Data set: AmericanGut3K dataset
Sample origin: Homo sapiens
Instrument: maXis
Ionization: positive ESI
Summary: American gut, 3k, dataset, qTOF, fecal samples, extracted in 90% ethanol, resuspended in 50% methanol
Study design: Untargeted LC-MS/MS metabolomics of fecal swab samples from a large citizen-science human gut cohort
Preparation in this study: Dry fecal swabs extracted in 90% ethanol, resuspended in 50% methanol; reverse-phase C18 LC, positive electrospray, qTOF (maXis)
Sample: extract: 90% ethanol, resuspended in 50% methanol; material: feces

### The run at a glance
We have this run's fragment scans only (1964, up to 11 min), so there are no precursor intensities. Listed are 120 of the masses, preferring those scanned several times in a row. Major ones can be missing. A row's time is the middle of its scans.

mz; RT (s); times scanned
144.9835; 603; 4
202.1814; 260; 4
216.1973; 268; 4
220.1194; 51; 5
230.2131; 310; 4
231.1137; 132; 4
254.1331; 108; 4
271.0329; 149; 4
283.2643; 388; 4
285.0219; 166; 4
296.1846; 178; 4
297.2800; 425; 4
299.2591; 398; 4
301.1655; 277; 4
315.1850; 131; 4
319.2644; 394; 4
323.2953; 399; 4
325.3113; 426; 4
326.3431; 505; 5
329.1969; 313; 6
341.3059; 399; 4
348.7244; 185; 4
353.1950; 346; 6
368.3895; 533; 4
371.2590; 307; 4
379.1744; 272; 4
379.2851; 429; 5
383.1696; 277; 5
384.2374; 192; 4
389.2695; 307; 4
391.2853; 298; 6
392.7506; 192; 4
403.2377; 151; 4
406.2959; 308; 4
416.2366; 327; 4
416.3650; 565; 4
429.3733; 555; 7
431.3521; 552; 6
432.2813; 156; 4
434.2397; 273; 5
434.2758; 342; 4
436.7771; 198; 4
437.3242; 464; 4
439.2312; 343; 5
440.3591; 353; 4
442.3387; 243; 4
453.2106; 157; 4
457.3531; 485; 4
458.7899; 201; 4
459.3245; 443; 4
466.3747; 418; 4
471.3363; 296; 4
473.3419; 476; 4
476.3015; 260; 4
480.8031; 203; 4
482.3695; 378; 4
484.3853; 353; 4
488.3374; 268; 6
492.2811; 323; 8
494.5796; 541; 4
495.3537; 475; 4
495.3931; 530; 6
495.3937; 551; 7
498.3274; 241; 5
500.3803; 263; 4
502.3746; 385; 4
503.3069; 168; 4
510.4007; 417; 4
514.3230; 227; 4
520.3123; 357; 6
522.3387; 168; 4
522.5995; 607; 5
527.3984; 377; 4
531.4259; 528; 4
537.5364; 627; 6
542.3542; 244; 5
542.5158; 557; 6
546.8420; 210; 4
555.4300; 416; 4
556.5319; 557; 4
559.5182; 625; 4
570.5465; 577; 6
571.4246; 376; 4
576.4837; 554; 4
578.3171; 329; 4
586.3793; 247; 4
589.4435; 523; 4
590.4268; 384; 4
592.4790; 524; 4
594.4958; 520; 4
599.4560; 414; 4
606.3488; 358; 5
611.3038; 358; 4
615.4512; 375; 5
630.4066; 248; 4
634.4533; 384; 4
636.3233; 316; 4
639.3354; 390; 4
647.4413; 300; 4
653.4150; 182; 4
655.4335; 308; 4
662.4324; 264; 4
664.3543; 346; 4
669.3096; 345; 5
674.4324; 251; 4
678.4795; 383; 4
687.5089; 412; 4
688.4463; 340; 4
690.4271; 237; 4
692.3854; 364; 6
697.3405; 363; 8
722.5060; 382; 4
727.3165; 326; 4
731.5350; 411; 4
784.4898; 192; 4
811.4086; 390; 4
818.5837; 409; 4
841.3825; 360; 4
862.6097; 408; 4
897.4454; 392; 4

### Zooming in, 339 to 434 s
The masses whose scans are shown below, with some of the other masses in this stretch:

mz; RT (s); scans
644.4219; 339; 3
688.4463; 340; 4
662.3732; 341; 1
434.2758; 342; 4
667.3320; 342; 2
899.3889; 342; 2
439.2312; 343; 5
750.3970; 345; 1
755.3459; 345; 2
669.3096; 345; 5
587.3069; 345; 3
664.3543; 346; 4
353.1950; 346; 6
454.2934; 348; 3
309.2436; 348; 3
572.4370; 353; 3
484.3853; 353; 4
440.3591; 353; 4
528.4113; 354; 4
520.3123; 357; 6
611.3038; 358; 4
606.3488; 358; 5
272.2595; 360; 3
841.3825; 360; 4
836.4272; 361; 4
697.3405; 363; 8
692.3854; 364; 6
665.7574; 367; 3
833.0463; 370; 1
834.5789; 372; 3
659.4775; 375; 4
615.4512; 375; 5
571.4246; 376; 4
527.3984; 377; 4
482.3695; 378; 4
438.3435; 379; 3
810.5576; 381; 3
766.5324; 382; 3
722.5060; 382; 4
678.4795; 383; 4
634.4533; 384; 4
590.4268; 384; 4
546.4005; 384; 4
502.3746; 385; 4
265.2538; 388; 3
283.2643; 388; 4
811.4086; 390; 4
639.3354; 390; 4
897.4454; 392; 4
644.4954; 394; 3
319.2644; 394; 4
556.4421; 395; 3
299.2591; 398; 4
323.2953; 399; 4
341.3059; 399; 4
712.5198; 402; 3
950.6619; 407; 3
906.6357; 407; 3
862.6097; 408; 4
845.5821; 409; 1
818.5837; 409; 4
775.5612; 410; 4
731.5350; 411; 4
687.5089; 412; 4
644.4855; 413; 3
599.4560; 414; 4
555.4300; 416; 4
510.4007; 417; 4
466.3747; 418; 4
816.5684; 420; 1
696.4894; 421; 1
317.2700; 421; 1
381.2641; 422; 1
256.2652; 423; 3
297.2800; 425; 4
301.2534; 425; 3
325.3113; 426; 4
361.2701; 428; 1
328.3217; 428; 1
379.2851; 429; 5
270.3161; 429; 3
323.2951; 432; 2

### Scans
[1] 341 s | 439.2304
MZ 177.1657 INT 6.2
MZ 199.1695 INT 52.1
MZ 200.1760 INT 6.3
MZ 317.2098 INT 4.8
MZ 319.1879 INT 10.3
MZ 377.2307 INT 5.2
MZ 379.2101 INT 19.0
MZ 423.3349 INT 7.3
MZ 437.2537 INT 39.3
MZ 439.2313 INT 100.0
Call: Likely formula C21H36O8 ([M+Na]+, ion C21H36NaO8+). Class: Carboxylic acids and derivatives.
Annotated peaks: 199.1695: C12H23O2+; 377.2307: C20H34NaO5+ loss of CH2O3; 439.2313: C21H36NaO8+ (precursor)
Possible structures for C21H36O8 [M+Na]+ (probability): [(2S,3S,4R)-2,3,4-triacetyloxytridecyl] acetate, CCCCCCCCCC(OC(C)=O)C(OC(C)=O)C(COC(C)=O)OC(C)=O (0.16); [7-acetyloxy-4,4-bis(3-acetyloxypropyl)heptyl] acetate, CC(=O)OCCCC(CCCOC(C)=O)(CCCOC(C)=O)CCCOC(C)=O (0.09); not listed (0.75)

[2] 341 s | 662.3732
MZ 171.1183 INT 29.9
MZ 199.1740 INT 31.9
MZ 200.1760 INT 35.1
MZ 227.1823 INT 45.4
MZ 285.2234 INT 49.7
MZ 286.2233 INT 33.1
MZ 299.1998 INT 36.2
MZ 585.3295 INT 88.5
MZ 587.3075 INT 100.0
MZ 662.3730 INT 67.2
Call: Tentative composition C32H56NO13+. Another ion of the same compound would help confirm this.

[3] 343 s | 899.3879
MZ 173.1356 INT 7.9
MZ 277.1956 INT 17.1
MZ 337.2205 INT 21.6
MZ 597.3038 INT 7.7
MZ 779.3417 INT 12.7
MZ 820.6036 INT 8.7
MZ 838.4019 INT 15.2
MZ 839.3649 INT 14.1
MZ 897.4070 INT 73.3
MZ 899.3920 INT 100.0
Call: Tentative composition C41H64NaO20+. A better scan would help confirm this.

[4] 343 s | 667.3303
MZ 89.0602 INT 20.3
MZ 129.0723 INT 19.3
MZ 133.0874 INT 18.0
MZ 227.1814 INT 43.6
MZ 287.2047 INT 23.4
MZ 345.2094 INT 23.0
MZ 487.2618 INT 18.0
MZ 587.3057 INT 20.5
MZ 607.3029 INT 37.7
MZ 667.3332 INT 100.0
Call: Tentative composition C32H52NaO13+. A better scan would help confirm this.

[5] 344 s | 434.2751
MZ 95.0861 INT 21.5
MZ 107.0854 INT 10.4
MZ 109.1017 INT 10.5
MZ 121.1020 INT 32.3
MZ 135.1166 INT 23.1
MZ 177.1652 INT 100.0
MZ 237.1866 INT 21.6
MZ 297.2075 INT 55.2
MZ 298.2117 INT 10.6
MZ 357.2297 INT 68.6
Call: Appears at about the same time as scan 1, and the two masses fit one molecule, C21H36O8, as [M+Na]+ there and [M+NH4]+ here. That would make the ion C21H40NO8+.

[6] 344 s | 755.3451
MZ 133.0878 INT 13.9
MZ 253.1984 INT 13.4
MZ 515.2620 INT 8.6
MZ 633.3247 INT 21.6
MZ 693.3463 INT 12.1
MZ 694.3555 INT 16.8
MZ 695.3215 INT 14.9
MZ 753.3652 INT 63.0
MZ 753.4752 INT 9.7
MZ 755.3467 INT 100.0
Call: Tentative composition C35H56NaO16+. Another ion of the same compound would help confirm this.

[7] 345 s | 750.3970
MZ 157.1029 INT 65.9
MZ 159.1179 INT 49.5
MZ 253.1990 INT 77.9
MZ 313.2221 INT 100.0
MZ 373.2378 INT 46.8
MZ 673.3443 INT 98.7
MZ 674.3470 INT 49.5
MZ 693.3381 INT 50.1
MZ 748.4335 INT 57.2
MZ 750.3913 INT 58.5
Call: No formula scored well. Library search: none.

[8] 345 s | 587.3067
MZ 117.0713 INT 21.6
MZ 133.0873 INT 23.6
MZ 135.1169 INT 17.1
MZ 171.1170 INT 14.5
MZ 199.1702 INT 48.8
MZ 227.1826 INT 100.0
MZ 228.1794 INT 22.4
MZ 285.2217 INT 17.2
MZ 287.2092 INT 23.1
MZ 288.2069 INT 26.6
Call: Tentative composition C29H47O12+. A better scan would help confirm this.

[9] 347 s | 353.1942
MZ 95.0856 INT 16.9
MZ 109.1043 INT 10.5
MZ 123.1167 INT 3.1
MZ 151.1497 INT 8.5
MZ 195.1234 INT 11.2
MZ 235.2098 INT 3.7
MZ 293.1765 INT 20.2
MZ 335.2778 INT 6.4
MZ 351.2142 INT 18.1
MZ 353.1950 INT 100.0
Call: The ion is C17H30NaO6+. A better scan would help confirm this.

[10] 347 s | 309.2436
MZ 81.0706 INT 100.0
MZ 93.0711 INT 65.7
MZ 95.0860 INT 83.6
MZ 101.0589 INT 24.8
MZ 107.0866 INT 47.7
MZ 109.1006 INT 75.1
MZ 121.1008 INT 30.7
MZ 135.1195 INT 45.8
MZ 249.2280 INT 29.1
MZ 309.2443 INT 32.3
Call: The ion is C19H33O3+. A better scan would help confirm this.

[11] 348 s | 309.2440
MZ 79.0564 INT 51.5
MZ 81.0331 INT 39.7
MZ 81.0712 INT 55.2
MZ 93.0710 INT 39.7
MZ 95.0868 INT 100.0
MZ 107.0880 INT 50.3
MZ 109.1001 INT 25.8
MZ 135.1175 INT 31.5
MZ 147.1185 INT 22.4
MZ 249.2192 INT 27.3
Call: The ion is C19H33O3+. A better scan would help confirm this.

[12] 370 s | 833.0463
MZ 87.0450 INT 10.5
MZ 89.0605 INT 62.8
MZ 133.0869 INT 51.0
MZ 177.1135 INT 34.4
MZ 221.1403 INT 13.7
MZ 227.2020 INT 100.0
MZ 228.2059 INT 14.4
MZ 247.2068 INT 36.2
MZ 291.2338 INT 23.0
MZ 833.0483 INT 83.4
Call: Small ions: 89.0605 C4H9O2+. No formula scored well. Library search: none.

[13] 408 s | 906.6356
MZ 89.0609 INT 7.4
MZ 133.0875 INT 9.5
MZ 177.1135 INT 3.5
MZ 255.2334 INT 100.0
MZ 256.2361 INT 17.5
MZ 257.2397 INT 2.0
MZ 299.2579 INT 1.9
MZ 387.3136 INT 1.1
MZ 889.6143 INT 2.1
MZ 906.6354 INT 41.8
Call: Tentative composition C62H84NO4+. Another ion of the same compound would help confirm this.

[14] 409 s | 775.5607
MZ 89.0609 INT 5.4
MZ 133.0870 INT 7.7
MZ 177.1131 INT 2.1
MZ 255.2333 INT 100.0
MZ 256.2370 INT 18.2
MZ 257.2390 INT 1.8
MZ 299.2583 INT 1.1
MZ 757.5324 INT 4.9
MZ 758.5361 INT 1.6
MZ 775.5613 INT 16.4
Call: Tentative composition C39H81O14+. What was isolated is the M+2 isotope of that ion.

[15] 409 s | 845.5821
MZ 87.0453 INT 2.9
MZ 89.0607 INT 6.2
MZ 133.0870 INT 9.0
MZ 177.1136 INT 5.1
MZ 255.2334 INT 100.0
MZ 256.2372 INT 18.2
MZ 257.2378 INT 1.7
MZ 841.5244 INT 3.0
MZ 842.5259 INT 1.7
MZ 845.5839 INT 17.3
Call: Tentative composition C42H85O16+. Another ion of the same compound would help confirm this.

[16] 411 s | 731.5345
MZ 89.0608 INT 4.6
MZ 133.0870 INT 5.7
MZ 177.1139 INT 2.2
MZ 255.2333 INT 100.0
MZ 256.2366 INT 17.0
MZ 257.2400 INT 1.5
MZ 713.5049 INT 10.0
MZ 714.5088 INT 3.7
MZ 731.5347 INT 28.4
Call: Tentative composition C37H77O13+. What was isolated is the M+2 isotope of that ion.

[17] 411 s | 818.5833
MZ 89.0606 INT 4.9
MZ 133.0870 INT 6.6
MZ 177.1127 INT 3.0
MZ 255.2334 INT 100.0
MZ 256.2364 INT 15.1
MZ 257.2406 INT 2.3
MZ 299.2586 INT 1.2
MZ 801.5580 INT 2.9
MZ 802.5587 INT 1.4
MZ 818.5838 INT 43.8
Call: Tentative composition C40H84NO15+. A better scan would help confirm this.

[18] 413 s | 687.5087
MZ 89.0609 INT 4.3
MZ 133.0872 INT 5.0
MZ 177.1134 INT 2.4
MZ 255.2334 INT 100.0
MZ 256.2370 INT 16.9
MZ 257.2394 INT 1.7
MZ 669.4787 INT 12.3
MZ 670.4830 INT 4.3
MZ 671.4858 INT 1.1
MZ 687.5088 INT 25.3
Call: Tentative composition C35H73O12+. What was isolated is the M+2 isotope of that ion.

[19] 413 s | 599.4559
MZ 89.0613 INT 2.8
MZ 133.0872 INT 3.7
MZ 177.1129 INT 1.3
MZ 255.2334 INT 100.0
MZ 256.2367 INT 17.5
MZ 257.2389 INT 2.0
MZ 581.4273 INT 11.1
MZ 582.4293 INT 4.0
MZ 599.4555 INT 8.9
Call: Tentative composition C31H65O10+. What was isolated is the M+2 isotope of that ion.

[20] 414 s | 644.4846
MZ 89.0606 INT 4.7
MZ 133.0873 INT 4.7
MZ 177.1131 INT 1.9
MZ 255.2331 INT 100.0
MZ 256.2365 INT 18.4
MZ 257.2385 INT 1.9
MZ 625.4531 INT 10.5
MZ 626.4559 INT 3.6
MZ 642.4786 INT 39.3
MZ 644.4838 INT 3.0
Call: Tentative composition C34H71KNO7+. Another ion of the same compound would help confirm this.

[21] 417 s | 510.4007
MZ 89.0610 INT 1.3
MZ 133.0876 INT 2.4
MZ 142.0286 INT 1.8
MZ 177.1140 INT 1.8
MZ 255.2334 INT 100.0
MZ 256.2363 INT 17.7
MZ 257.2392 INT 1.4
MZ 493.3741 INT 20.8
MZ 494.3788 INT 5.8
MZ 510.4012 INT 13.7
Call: Tentative composition C26H56NO8+. This spectrum alone may not be enough to confirm it.

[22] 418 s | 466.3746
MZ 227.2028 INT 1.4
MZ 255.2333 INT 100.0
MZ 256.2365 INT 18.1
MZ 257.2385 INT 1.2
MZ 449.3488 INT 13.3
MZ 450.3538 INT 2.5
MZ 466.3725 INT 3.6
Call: Tentative composition C24H52NO7+. A better scan would help confirm this.

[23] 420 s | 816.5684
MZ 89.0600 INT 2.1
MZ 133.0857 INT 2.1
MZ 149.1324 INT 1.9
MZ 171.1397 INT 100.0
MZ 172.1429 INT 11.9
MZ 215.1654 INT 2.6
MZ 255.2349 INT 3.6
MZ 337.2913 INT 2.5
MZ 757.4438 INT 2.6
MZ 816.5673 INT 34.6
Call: Tentative composition C40H82NO15+. Another ion of the same compound would help confirm this.

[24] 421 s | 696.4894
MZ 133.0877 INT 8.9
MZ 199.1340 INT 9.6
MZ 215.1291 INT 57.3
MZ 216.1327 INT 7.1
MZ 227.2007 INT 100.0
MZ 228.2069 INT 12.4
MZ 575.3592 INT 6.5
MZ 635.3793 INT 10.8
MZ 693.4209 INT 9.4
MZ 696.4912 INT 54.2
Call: Tentative composition C35H70NO12+.
Annotated peaks: 215.1291: C14H17NO+•; 227.2007: C14H27O2+; 696.4912: C35H70NO12+ (precursor)

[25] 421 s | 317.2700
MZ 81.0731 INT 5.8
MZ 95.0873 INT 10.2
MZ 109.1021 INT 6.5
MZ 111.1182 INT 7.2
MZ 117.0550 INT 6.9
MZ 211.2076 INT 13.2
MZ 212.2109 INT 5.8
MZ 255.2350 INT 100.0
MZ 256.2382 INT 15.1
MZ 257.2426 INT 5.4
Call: Tentative composition C18H37O4+. A better scan would help confirm this. Some main peaks are unassigned, so the spectrum may be mixed.

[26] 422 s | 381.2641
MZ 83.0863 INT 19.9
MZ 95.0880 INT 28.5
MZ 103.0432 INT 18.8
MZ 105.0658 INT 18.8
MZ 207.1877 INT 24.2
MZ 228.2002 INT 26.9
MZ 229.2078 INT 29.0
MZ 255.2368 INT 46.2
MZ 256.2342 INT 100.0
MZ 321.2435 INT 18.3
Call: Tentative composition C22H37O5+. Some main peaks are unassigned, so the spectrum may be mixed.

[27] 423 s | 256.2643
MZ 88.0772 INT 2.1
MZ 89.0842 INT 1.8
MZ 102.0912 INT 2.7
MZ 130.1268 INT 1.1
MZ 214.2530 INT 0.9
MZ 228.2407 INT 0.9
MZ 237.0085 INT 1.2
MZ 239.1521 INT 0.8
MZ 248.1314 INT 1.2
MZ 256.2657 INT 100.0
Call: Precursor loses C2H2O to 214.2530. No formula scored well. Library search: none.

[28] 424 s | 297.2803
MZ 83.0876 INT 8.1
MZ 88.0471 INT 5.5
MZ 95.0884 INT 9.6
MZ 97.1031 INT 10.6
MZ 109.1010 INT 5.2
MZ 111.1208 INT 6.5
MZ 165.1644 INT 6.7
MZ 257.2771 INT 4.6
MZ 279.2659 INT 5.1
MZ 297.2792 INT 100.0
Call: Tentative composition C19H37O2+.

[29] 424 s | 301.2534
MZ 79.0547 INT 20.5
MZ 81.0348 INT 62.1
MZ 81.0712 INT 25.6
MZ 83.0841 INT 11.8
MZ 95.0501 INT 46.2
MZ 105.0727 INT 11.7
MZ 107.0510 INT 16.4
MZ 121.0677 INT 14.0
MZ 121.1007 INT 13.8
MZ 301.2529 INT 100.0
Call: The ion is C21H33O+. A better scan would help confirm this.

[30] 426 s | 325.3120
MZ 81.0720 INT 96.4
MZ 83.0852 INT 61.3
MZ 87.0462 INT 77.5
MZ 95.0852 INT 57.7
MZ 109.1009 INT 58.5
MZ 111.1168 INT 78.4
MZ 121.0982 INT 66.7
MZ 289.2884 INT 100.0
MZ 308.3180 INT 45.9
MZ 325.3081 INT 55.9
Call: The ion is C21H41O2+. A better scan would help confirm this. Some main peaks are unassigned, so the spectrum may be mixed.

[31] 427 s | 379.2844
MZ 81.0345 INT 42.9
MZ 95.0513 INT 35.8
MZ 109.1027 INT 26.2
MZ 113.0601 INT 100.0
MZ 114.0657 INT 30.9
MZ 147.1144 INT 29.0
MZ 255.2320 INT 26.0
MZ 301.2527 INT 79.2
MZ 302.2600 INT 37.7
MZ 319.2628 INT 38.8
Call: The ion is C23H39O4+. A better scan would help confirm this.

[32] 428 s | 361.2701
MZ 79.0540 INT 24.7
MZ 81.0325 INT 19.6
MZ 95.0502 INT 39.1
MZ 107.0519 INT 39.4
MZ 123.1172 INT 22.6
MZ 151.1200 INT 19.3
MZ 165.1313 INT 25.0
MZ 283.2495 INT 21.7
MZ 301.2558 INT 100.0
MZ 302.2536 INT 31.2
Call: Small ions: 123.1172 C9H15+, 79.0540 C6H7+. No formula scored well. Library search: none.

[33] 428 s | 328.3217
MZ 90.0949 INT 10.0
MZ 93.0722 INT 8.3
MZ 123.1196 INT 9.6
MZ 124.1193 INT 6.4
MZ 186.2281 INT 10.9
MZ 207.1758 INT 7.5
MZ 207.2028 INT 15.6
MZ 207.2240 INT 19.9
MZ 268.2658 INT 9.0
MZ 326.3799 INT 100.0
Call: The ion is C20H42NO2+. A better scan would help confirm this. Some main peaks are unassigned, so the spectrum may be mixed.

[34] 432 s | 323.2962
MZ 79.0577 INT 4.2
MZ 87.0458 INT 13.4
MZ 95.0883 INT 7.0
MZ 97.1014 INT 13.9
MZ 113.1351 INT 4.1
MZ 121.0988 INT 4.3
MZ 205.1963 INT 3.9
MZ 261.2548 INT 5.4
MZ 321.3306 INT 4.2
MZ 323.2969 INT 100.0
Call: Small ions: 97.1014 C7H13+. No formula scored well. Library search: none.

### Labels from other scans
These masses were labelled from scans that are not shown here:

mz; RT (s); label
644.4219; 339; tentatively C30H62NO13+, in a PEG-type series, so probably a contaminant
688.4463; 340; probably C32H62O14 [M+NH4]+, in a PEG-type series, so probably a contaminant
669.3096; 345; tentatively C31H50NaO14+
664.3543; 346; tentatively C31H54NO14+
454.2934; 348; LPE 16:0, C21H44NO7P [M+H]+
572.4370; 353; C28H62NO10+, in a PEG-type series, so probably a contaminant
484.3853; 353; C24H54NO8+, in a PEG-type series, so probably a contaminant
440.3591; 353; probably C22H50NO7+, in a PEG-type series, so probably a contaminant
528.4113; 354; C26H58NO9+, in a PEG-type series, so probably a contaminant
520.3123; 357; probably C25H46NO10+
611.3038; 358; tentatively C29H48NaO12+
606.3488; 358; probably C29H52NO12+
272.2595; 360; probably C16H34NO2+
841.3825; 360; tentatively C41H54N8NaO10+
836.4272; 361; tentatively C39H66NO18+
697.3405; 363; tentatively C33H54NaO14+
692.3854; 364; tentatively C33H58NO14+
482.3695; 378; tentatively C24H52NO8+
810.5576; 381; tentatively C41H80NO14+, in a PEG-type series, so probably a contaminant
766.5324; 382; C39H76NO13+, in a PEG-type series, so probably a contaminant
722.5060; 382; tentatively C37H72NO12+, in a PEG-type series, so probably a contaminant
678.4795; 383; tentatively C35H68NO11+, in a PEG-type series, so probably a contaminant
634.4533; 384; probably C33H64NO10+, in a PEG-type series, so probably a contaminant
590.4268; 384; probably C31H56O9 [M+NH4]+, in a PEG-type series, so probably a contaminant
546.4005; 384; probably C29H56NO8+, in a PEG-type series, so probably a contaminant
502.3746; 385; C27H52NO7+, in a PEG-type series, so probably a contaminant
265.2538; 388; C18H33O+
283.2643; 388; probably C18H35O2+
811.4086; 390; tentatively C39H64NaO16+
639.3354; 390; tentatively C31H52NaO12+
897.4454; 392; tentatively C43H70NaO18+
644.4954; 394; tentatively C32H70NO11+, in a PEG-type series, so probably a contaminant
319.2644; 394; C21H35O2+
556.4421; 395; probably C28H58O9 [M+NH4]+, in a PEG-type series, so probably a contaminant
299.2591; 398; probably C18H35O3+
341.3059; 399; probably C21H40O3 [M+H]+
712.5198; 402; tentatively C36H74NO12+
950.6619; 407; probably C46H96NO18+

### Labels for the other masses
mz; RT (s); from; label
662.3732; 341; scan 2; tentatively C32H56NO13+
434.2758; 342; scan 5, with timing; probably [M+NH4]+ of the molecule that gives 439.2312 (C21H36O8)
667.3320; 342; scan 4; tentatively C32H52NaO13+
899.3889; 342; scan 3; tentatively C41H64NaO20+
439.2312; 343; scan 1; probably C21H36O8 [M+Na]+
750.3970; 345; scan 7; unassigned
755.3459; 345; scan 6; tentatively C35H56NaO16+
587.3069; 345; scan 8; tentatively C29H47O12+
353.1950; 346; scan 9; probably C17H30NaO6+
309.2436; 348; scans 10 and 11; probably C19H33O3+
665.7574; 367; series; likely an ethoxylated polymer, one of a series with steps of C2H4O
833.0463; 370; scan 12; unassigned
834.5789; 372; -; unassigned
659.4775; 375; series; likely an ethoxylated polymer, one of a series with steps of C2H4O
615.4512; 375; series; likely an ethoxylated polymer, one of a series with steps of C2H4O
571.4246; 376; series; likely an ethoxylated polymer, one of a series with steps of C2H4O
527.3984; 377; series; likely an ethoxylated polymer, one of a series with steps of C2H4O
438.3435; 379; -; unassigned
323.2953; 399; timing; probably [M+H-H2O]+ of the molecule that gives 341.3059 (C21H40O3)
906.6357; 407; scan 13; tentatively C62H84NO4+
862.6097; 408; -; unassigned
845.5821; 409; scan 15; tentatively C42H85O16+
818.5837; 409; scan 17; tentatively C40H84NO15+
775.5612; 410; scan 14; perhaps an isotope peak of C39H81O14+
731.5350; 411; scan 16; perhaps an isotope peak of C37H77O13+
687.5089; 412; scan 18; perhaps an isotope peak of C35H73O12+
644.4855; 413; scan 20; tentatively C34H71KNO7+
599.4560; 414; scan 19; perhaps an isotope peak of C31H65O10+
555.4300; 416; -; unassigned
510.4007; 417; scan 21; tentatively C26H56NO8+
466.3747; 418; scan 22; tentatively C24H52NO7+
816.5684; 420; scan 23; tentatively C40H82NO15+
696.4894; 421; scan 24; tentatively C35H70NO12+
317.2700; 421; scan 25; tentatively C18H37O4+ (the spectrum may be mixed)
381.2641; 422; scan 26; tentatively C22H37O5+ (the spectrum may be mixed)
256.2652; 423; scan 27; unassigned
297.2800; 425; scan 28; tentatively C19H37O2+
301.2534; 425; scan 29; probably C21H33O+
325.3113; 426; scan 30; probably C21H41O2+ (the spectrum may be mixed)
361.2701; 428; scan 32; unassigned
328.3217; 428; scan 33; probably C20H42NO2+ (the spectrum may be mixed)
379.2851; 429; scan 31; probably C23H39O4+
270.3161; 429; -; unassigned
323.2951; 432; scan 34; unassigned

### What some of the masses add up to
- At 343 s, 2 masses probably come from one molecule, C21H36O8: 439.2312 [M+Na]+ and 434.2758 [M+NH4]+.
- At 399 s, 2 masses probably come from one molecule, C21H40O3: 341.3059 [M+H]+ and 323.2953 [M+H-H2O]+.